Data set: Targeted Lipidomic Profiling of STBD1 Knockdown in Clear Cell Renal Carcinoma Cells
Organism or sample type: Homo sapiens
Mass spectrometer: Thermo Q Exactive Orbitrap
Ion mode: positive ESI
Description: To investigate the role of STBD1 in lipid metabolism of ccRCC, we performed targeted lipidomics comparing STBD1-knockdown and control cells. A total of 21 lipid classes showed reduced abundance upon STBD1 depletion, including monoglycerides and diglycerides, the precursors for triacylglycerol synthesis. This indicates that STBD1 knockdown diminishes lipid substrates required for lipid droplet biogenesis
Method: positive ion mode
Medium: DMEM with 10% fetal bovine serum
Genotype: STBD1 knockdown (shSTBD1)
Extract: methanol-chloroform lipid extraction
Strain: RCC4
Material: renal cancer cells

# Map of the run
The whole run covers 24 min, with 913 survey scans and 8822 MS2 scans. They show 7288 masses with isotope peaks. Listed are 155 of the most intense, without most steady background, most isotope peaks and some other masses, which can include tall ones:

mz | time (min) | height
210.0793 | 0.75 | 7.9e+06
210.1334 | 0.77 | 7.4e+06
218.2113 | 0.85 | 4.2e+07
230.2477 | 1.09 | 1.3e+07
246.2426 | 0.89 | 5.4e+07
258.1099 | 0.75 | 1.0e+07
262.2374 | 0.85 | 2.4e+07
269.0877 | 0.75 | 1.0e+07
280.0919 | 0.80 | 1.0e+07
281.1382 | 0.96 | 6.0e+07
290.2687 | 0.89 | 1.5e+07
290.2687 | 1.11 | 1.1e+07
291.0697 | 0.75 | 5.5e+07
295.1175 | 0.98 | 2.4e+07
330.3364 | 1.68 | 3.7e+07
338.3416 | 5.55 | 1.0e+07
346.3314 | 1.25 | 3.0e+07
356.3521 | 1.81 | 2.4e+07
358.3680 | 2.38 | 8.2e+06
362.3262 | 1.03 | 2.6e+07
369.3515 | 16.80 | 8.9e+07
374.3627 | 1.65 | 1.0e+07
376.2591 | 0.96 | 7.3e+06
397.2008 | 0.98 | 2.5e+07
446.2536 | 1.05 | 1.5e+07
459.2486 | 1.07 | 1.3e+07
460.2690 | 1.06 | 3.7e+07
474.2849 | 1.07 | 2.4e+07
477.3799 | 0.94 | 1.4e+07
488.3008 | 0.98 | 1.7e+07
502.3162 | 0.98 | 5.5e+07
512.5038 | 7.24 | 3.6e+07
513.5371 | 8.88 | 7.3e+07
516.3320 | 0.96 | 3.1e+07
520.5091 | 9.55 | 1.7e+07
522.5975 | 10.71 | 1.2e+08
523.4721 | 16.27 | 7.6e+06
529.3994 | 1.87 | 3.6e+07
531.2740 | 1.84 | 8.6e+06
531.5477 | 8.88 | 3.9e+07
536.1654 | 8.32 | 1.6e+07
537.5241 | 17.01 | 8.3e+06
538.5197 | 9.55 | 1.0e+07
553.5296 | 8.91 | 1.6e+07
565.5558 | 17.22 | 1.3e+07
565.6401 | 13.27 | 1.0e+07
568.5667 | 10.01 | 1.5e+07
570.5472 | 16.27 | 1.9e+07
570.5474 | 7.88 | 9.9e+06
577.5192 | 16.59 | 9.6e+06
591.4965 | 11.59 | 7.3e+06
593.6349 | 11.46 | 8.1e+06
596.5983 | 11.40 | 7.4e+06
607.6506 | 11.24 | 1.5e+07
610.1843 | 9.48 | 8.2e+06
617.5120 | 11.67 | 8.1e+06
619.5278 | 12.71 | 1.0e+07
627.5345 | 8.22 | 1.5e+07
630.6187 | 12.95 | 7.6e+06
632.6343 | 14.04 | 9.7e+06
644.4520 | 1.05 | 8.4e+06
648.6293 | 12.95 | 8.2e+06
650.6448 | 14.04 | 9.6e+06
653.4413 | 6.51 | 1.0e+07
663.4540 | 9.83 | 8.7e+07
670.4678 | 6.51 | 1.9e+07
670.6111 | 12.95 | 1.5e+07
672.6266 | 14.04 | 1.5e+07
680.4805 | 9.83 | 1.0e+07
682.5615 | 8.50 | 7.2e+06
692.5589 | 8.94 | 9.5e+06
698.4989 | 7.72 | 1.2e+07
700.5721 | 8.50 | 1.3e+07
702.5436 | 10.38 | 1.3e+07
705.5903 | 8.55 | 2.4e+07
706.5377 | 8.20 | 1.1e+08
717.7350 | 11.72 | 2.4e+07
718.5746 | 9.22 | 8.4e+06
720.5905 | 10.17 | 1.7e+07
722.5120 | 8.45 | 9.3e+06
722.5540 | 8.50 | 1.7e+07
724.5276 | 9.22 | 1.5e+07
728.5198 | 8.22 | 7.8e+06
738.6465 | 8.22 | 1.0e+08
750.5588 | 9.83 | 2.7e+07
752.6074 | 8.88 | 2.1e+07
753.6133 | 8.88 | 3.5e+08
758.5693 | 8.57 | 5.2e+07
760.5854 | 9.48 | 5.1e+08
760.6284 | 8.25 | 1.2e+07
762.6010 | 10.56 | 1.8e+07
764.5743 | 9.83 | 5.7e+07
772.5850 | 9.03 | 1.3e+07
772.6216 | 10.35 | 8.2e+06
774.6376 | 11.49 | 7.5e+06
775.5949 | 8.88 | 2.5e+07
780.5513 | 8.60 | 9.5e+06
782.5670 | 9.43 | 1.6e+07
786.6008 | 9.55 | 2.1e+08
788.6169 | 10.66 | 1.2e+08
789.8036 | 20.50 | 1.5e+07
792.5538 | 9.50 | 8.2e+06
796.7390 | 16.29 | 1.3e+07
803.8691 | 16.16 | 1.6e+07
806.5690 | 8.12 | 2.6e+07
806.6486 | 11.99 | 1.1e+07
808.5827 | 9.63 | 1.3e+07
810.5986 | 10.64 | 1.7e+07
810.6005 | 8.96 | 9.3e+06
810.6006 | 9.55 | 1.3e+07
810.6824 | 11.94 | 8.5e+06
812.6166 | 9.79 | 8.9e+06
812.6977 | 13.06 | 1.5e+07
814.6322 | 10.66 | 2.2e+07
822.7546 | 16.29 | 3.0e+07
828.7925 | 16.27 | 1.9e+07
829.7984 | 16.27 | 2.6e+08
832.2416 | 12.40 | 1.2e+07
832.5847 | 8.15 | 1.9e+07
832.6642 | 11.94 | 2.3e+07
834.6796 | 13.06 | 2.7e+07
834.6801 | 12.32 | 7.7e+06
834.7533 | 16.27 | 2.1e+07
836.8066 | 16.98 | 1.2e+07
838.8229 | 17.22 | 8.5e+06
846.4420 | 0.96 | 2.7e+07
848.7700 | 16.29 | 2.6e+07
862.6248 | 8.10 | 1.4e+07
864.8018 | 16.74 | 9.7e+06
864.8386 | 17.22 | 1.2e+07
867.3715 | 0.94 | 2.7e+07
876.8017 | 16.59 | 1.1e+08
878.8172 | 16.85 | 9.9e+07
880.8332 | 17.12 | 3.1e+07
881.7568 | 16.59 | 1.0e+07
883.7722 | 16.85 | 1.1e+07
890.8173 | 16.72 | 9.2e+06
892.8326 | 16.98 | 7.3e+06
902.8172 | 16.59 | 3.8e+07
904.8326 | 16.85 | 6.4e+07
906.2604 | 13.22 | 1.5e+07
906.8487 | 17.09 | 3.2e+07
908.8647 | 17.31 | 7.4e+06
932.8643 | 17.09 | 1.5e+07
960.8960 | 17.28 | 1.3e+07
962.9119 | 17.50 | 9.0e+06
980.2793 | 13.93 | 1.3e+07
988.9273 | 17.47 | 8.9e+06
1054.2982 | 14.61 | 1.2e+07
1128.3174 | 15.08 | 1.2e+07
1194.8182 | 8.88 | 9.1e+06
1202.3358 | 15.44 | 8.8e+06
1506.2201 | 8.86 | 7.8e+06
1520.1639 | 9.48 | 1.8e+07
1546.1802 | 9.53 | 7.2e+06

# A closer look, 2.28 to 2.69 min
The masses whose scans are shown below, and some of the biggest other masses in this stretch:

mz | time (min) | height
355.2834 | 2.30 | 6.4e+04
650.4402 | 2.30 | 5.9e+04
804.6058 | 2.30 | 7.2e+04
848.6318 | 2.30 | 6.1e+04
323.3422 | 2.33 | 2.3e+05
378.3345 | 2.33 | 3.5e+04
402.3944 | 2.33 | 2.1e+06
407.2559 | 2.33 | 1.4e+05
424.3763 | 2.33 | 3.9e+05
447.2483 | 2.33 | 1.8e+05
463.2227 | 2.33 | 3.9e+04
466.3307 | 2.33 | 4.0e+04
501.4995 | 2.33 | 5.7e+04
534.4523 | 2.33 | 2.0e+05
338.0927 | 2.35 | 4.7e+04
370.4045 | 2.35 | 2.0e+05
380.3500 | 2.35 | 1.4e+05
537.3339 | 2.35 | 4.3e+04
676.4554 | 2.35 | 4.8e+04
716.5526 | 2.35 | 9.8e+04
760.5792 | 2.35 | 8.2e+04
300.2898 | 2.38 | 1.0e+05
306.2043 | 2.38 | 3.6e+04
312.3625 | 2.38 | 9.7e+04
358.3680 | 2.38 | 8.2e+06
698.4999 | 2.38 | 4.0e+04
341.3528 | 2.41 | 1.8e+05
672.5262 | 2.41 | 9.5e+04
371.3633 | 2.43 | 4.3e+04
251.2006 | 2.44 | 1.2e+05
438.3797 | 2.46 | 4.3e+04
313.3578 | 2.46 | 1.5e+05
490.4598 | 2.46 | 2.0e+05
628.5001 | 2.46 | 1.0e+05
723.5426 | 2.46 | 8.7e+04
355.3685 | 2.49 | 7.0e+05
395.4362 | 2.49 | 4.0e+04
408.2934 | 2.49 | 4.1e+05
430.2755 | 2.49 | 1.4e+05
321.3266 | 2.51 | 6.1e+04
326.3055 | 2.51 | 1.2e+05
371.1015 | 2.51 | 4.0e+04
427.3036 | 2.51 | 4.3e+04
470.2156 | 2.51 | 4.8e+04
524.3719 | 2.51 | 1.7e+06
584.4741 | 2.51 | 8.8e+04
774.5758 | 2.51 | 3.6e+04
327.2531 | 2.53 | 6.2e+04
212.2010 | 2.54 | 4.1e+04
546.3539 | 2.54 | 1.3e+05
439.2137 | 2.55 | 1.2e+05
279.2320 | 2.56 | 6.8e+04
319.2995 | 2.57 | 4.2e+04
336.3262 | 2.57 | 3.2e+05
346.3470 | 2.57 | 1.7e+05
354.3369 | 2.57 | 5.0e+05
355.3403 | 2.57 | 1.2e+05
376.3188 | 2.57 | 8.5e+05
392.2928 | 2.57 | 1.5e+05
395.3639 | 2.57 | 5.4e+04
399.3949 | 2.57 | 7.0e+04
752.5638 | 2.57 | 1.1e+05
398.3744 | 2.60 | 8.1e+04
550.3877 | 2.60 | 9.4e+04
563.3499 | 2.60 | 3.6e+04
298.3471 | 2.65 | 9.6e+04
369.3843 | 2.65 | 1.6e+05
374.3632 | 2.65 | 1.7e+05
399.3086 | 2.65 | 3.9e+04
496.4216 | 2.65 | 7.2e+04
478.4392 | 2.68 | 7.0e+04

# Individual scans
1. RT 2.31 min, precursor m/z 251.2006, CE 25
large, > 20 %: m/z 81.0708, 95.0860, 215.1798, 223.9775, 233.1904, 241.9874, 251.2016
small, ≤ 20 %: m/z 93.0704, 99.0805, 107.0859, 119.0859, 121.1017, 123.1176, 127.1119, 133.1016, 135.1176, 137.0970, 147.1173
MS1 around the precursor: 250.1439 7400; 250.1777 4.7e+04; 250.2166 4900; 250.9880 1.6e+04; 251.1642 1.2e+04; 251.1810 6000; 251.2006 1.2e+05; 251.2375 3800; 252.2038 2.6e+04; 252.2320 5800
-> The ion is C16H27O2+.

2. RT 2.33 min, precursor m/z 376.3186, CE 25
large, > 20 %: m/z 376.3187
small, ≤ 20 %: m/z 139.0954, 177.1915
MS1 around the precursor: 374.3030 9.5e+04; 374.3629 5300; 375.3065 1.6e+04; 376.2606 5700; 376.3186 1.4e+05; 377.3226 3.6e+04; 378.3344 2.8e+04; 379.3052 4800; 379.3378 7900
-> The ion is C22H43NNaO2+. This ion alone may not settle the call.

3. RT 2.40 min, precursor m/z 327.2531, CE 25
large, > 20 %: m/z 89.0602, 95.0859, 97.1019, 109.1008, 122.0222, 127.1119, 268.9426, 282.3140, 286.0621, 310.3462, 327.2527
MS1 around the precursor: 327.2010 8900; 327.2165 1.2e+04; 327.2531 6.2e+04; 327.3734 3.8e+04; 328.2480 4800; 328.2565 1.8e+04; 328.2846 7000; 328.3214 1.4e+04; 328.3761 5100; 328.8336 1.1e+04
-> The ion is C19H35O4+. A better scan would help confirm this. The spectrum may be mixed.

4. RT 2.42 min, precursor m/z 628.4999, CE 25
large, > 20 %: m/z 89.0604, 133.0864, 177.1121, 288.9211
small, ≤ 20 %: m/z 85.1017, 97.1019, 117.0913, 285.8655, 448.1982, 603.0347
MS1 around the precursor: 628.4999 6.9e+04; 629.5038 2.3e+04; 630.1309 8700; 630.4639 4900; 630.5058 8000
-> [M+NH4]+ of C32H66O10; a weak lead is CCCCCCCCCCCCCCOCCOCCOCCOCCOCCOCCOCCOCCOCCO or something close to it. Likely class: Organooxygen compounds.

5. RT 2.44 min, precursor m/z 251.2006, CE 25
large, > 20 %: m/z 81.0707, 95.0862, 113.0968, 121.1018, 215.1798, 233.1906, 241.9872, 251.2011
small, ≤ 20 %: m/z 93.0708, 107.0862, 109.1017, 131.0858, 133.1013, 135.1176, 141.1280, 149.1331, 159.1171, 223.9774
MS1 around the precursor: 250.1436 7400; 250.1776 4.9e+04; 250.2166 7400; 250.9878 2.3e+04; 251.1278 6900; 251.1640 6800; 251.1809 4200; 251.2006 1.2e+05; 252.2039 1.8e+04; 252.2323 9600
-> The ion is C16H27O2+.

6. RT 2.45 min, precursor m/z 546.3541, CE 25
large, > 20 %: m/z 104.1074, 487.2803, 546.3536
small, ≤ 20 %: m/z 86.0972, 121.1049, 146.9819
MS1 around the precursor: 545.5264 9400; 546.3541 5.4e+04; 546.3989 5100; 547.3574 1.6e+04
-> Tentatively the lipid LPC 18:0 (C26H54NO7P, [M+Na]+).

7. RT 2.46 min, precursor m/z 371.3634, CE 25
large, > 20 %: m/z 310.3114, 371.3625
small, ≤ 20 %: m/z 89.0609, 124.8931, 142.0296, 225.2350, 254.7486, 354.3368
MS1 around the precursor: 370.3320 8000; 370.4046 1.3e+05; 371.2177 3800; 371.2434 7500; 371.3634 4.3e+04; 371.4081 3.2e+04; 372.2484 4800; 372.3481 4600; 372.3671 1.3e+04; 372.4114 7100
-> Likely formula C22H46N2O2 ([M+H]+, ion C22H47N2O2+).
Candidates for C22H46N2O2 [M+H]+, with the chance of each:
N-[2-(2-hydroxyethylamino)ethyl]octadecanamide, CCCCCCCCCCCCCCCCCC(=O)NCCNCCO (43%)
N-(2-aminoethyl)-N-(2-hydroxyethyl)octadecanamide, CCCCCCCCCCCCCCCCCC(=O)N(CCN)CCO (16%)
something else (41%)

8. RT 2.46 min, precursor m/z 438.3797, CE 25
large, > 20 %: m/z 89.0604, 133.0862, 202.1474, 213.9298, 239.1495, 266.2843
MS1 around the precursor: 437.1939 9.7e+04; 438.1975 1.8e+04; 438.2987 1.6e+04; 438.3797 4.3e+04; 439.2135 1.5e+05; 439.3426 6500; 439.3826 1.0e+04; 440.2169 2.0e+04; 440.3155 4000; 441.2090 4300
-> Likely formula C23H48O6 ([M+NH4]+, ion C23H52NO6+). Likely class: Organooxygen compounds.
Candidates for C23H48O6 [M+NH4]+, with the chance of each:
CCCCCCCCCCCC(C)OCCOCCOCCOCCOCCO (in silico) (12%)
2-[2-[2-[2-(2-tridecoxyethoxy)ethoxy]ethoxy]ethoxy]ethanol, CCCCCCCCCCCCCOCCOCCOCCOCCOCCO (11%)
something else (77%)

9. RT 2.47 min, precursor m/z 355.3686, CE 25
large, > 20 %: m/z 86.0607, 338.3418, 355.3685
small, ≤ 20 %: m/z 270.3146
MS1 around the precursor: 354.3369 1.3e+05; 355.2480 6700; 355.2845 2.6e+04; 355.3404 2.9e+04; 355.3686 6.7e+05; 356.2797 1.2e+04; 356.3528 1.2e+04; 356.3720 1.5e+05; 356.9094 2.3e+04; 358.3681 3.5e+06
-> Likely formula C22H46N2O ([M+H]+, ion C22H47N2O+).
Candidates for C22H46N2O [M+H]+, with the chance of each:
CCCCCCCCCCCCCCCCCCNCCCC(N)=O (in silico) (19%)
4-amino-N-octadecylbutanamide, CCCCCCCCCCCCCCCCCCNC(=O)CCCN (13%)
something else (68%)

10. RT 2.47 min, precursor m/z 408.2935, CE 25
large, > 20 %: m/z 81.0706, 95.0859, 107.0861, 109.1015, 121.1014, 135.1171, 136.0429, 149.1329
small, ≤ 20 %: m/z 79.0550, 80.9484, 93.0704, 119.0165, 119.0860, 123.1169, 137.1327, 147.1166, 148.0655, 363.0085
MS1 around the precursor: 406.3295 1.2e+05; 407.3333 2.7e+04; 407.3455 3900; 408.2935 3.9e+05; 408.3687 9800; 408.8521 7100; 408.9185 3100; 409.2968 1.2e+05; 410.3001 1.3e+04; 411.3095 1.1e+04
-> Likely formula C24H41NO2S ([M+H]+, ion C24H42NO2S+). Likely class: Prenol lipids.
Candidates for C24H41NO2S [M+H]+, with the chance of each:
COC(=O)C(N)CSCC=C(C)CCC=C(C)CCC=C(C)CCC=C(C)C (37%)
COC(=O)C(CS)NCC=C(C)CCC=C(C)CCC=C(C)CCC=C(C)C (4%)
COC(=O)C(N)CSC(C=C(C)CCC=C(C)C)CC=C(C)CCC=C(C)C (3%)
something else (56%)

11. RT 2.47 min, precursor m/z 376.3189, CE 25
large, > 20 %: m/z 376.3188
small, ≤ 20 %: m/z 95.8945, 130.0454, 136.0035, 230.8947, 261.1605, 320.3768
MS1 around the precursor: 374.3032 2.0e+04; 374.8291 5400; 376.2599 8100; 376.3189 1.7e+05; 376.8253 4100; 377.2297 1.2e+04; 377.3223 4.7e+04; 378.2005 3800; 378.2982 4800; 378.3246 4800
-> The ion is C22H43NNaO2+. This ion alone may not settle the call.

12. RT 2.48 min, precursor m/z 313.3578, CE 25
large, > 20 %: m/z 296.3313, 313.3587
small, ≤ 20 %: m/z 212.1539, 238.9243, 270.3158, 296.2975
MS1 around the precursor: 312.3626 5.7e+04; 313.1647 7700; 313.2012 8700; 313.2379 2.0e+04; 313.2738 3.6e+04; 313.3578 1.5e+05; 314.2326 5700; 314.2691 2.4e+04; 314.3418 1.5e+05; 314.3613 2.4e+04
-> The ion is C20H45N2+.

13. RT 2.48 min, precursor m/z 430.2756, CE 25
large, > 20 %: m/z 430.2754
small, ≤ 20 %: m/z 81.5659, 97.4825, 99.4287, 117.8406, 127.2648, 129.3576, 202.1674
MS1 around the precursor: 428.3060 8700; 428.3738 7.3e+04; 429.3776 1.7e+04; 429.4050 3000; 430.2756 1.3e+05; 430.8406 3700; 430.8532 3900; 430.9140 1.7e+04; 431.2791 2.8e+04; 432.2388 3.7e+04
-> Appears at about the same time as scan 10, and the two masses fit one molecule, C24H41NO2S, as [M+H]+ there and [M+Na]+ here. So this ion is probably C24H41NNaO2S+.

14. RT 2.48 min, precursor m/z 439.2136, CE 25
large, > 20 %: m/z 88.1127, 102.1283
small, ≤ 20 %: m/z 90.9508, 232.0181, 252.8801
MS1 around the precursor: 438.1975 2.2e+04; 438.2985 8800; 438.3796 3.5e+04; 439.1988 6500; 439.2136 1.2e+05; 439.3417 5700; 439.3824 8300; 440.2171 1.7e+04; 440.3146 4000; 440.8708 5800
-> By mass alone: 102.1283 C6H16N+, 88.1127 C5H14N+.

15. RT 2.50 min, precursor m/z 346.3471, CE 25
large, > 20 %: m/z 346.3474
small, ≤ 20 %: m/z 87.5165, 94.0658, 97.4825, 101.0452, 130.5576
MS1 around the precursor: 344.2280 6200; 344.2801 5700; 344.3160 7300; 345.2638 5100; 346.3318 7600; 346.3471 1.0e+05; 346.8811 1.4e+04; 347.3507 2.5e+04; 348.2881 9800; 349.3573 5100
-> Tentative composition C24H44N+. A better scan would help confirm this.

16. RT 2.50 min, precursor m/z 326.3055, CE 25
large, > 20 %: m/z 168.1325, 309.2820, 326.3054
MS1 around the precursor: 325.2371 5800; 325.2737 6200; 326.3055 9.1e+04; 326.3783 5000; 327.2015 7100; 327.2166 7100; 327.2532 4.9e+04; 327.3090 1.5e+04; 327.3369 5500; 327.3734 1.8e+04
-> The ion is C20H40NO2+. A better scan would help confirm this.

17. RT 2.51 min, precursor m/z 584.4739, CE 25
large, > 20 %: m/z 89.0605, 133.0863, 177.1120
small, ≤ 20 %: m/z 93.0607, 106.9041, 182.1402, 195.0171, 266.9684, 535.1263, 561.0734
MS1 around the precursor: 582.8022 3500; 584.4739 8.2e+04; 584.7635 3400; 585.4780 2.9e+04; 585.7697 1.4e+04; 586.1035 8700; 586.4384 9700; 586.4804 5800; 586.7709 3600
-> Likely formula C30H62O9 ([M+NH4]+, ion C30H66NO9+). A better scan would help confirm this.
Candidates for C30H62O9 [M+NH4]+, with the chance of each:
CCCCCCCCCCCCCCOCCOCCOCCOCCOCCOCCOCCOCCO (28%)
something else (72%)

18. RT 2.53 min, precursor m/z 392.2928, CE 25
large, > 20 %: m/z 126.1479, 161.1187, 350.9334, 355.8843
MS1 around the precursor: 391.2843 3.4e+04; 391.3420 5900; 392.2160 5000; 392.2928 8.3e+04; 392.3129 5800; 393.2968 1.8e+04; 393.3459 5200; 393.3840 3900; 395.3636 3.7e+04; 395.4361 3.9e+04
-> Comes out with scan 2, and the two masses fit one molecule, C22H43NO2, as [M+Na]+ there and [M+K]+ here. So this ion is probably C22H43KNO2+.

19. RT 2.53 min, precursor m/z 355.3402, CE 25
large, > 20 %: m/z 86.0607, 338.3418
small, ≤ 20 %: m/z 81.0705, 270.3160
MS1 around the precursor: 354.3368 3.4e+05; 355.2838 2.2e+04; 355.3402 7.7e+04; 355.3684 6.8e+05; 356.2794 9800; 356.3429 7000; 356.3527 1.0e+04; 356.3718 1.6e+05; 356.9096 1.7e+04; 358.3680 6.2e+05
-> The ion is C22H44NO2+. The selected precursor is its M+1 isotope peak. The spectrum may be mixed.

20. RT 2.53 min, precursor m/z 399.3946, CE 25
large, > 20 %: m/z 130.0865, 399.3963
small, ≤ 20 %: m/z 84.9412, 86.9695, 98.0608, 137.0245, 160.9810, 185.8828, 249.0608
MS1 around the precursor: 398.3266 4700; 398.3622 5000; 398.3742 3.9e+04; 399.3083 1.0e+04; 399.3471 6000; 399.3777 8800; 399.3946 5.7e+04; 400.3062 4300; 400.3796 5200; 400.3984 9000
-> The ion is C24H51N2O2+. A better scan would help confirm this.

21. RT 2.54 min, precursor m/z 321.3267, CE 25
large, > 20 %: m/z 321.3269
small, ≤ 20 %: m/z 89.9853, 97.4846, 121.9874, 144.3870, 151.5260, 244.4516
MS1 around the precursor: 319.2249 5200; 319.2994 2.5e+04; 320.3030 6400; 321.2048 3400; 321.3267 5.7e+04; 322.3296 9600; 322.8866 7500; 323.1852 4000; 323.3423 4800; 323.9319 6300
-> Tentative composition C21H41N2+. A better scan would help confirm this.

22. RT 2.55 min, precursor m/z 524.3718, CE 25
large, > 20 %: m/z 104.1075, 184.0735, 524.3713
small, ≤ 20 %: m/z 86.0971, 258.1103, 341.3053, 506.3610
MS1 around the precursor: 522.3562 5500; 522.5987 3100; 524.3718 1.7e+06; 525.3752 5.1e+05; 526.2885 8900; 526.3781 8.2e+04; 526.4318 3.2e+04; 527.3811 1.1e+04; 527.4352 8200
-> Comes out with scan 6, and the two masses fit one molecule, C26H54NO7P, as [M+Na]+ there and [M+H]+ here. [M+H]+ of LPC 18:0, C26H54NO7P (rule-based lipid annotation).

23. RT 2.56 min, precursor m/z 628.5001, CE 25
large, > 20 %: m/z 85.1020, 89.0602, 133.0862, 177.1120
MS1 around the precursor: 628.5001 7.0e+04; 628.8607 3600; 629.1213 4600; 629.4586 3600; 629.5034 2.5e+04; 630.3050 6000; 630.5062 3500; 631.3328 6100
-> [M+NH4]+ of C32H66O10; a weak lead is CCCCCCCCCCCCCCOCCOCCOCCOCCOCCOCCOCCOCCOCCO or something close to it. Likely class: Organooxygen compounds.

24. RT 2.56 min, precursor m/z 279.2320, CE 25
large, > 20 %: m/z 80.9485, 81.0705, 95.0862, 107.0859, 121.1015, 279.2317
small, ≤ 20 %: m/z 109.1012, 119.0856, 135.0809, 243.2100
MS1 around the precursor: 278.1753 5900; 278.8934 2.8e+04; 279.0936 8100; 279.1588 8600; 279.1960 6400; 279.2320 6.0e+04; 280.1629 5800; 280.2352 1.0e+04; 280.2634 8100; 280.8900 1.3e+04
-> The ion is C18H31O2+.

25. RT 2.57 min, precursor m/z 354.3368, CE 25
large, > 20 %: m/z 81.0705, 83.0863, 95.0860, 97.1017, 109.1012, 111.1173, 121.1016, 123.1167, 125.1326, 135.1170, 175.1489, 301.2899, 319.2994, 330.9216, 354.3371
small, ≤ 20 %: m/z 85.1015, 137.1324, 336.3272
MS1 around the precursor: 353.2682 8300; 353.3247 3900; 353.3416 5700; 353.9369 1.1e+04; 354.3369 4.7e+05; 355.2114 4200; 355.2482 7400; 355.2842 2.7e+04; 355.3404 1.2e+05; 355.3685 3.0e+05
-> This mass peaks at the same time as that of scan 2, and the two masses fit one molecule, C22H43NO2, as [M+Na]+ there and [M+H]+ here. The ion is then C22H44NO2+.

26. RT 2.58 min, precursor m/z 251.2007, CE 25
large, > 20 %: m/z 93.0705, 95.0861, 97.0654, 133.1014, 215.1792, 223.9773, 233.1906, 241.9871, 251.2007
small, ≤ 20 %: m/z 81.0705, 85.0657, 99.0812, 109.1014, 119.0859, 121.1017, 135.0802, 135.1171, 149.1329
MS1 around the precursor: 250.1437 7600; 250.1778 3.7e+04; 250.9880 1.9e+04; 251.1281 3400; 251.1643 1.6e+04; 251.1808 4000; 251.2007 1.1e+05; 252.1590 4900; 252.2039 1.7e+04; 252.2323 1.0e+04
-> The ion is C16H27O2+.

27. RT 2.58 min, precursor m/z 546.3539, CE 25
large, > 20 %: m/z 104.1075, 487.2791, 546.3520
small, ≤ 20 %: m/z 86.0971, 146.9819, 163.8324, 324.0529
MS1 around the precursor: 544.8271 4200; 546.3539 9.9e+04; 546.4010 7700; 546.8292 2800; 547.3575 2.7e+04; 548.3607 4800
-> Appears at about the same time as scan 22, and the two masses fit one molecule, C26H54NO7P, as [M+H]+ there and [M+Na]+ here. Tentatively the lipid LPC 18:0 (C26H54NO7P, [M+Na]+).

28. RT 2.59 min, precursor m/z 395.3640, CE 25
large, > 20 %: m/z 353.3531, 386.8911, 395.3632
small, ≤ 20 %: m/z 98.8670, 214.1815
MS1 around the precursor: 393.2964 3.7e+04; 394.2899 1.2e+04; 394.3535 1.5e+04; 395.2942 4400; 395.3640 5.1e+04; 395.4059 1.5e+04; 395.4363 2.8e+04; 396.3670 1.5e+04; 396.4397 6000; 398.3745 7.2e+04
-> Tentative composition C24H47N2O2+. This ion alone may not settle the call.

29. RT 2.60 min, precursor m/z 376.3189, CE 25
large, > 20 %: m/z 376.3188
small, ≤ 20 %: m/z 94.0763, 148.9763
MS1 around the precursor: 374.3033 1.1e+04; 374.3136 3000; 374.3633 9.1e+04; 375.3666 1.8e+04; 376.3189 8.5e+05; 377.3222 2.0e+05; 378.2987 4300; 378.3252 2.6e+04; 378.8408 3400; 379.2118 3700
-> The ion is C22H43NNaO2+. This ion alone may not settle the call.

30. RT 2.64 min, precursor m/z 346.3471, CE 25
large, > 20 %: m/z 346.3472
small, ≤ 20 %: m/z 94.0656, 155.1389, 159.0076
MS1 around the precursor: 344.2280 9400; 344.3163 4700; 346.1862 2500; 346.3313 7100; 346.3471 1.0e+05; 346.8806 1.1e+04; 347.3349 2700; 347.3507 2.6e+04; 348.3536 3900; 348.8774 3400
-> Tentative composition C24H44N+.

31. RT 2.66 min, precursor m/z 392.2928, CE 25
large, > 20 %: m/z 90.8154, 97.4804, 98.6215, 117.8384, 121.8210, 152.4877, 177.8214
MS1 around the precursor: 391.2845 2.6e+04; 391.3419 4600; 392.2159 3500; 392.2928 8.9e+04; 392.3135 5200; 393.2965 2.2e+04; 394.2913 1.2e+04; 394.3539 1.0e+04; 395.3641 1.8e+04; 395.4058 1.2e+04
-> This mass peaks at the same time as that of scan 2, and together they fit one molecule, C22H43NO2, as [M+Na]+ there and [M+K]+ here. That would make the ion C22H43KNO2+.

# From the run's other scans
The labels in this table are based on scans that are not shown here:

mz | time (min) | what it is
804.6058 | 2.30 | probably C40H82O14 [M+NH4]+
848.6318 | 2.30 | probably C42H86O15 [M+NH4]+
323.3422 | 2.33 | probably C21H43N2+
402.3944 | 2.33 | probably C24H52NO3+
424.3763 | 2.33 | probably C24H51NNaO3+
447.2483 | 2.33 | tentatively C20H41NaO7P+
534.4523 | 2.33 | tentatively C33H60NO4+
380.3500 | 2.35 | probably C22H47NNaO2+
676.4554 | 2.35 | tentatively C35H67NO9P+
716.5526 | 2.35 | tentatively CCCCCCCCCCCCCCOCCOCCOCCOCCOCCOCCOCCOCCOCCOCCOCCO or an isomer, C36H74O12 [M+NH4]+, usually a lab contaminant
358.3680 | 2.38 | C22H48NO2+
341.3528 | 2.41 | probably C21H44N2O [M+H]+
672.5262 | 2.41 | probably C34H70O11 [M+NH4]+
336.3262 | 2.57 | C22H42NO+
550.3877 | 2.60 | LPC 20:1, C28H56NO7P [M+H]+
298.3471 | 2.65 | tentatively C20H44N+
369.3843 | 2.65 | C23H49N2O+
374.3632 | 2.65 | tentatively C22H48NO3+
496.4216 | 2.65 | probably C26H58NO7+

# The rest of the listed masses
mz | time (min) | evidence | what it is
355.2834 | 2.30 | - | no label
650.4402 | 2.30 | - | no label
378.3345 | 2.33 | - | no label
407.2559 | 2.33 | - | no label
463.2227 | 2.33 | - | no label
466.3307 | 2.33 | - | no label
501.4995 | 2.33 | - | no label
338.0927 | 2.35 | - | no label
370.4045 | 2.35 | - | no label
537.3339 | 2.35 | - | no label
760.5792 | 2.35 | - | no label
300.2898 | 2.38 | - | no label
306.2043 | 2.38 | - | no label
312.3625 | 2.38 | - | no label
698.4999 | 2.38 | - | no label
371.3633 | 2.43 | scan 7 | probably C22H46N2O2 [M+H]+
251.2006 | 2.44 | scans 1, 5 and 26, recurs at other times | C16H27O2+ (perhaps background, or a peak's tail)
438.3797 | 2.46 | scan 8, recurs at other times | probably C23H48O6 [M+NH4]+ (perhaps background, or a peak's tail)
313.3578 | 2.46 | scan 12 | probably C20H45N2+
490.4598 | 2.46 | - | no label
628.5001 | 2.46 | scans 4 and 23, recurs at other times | tentatively CCCCCCCCCCCCCCOCCOCCOCCOCCOCCOCCOCCOCCOCCO or an isomer, C32H66O10 [M+NH4]+, usually a lab contaminant (perhaps background, or a peak's tail)
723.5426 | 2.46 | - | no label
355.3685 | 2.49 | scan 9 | probably C22H46N2O [M+H]+
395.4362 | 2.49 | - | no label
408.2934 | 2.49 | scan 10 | probably C24H41NO2S [M+H]+
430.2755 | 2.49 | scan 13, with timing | probably [M+Na]+ of the molecule that gives 408.2934 (C24H41NO2S)
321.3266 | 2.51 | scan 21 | tentatively C21H41N2+
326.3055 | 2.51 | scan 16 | probably C20H40NO2+
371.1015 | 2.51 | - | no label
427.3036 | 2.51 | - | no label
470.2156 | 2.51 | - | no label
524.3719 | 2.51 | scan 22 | LPC 18:0, C26H54NO7P [M+H]+
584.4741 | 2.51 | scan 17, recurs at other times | probably C30H62O9 [M+NH4]+ (perhaps background, or a peak's tail)
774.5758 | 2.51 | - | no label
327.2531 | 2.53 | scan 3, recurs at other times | probably C19H35O4+ (the spectrum may be mixed) (perhaps background, or a peak's tail)
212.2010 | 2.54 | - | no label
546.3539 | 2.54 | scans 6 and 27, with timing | probably [M+Na]+ of the molecule that gives 524.3719 (LPC 18:0)
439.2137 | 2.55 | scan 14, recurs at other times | no label (perhaps background, or a peak's tail)
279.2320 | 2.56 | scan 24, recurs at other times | C18H31O2+ (perhaps background, or a peak's tail)
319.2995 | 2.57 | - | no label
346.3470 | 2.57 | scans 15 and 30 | tentatively C24H44N+
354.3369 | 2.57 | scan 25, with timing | probably [M+H]+ of the molecule that gives 376.3188 (C22H43NO2)
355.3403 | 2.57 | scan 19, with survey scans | probably an isotope peak of 354.3369
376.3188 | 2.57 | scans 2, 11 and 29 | probably C22H43NNaO2+, which with 354.3369 and 392.2928 fits [M+Na]+ of C22H43NO2
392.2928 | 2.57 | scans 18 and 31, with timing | probably [M+K]+ of the molecule that gives 376.3188 (C22H43NO2)
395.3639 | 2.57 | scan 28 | tentatively C24H47N2O2+
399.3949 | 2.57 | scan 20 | probably C24H51N2O2+
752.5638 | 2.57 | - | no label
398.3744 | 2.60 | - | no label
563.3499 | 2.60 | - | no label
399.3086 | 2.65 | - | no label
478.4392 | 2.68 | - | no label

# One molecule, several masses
- At 2.49 min, 2 masses probably come from one molecule, C24H41NO2S: 408.2934 [M+H]+ and 430.2755 [M+Na]+.
- At 2.51 min, 2 masses probably come from one molecule, LPC 18:0 (C26H54NO7P): 524.3719 [M+H]+ and 546.3539 [M+Na]+.
- At 2.57 min, 3 masses probably come from one molecule, C22H43NO2: 376.3188 [M+Na]+, 354.3369 [M+H]+ and 392.2928 [M+K]+.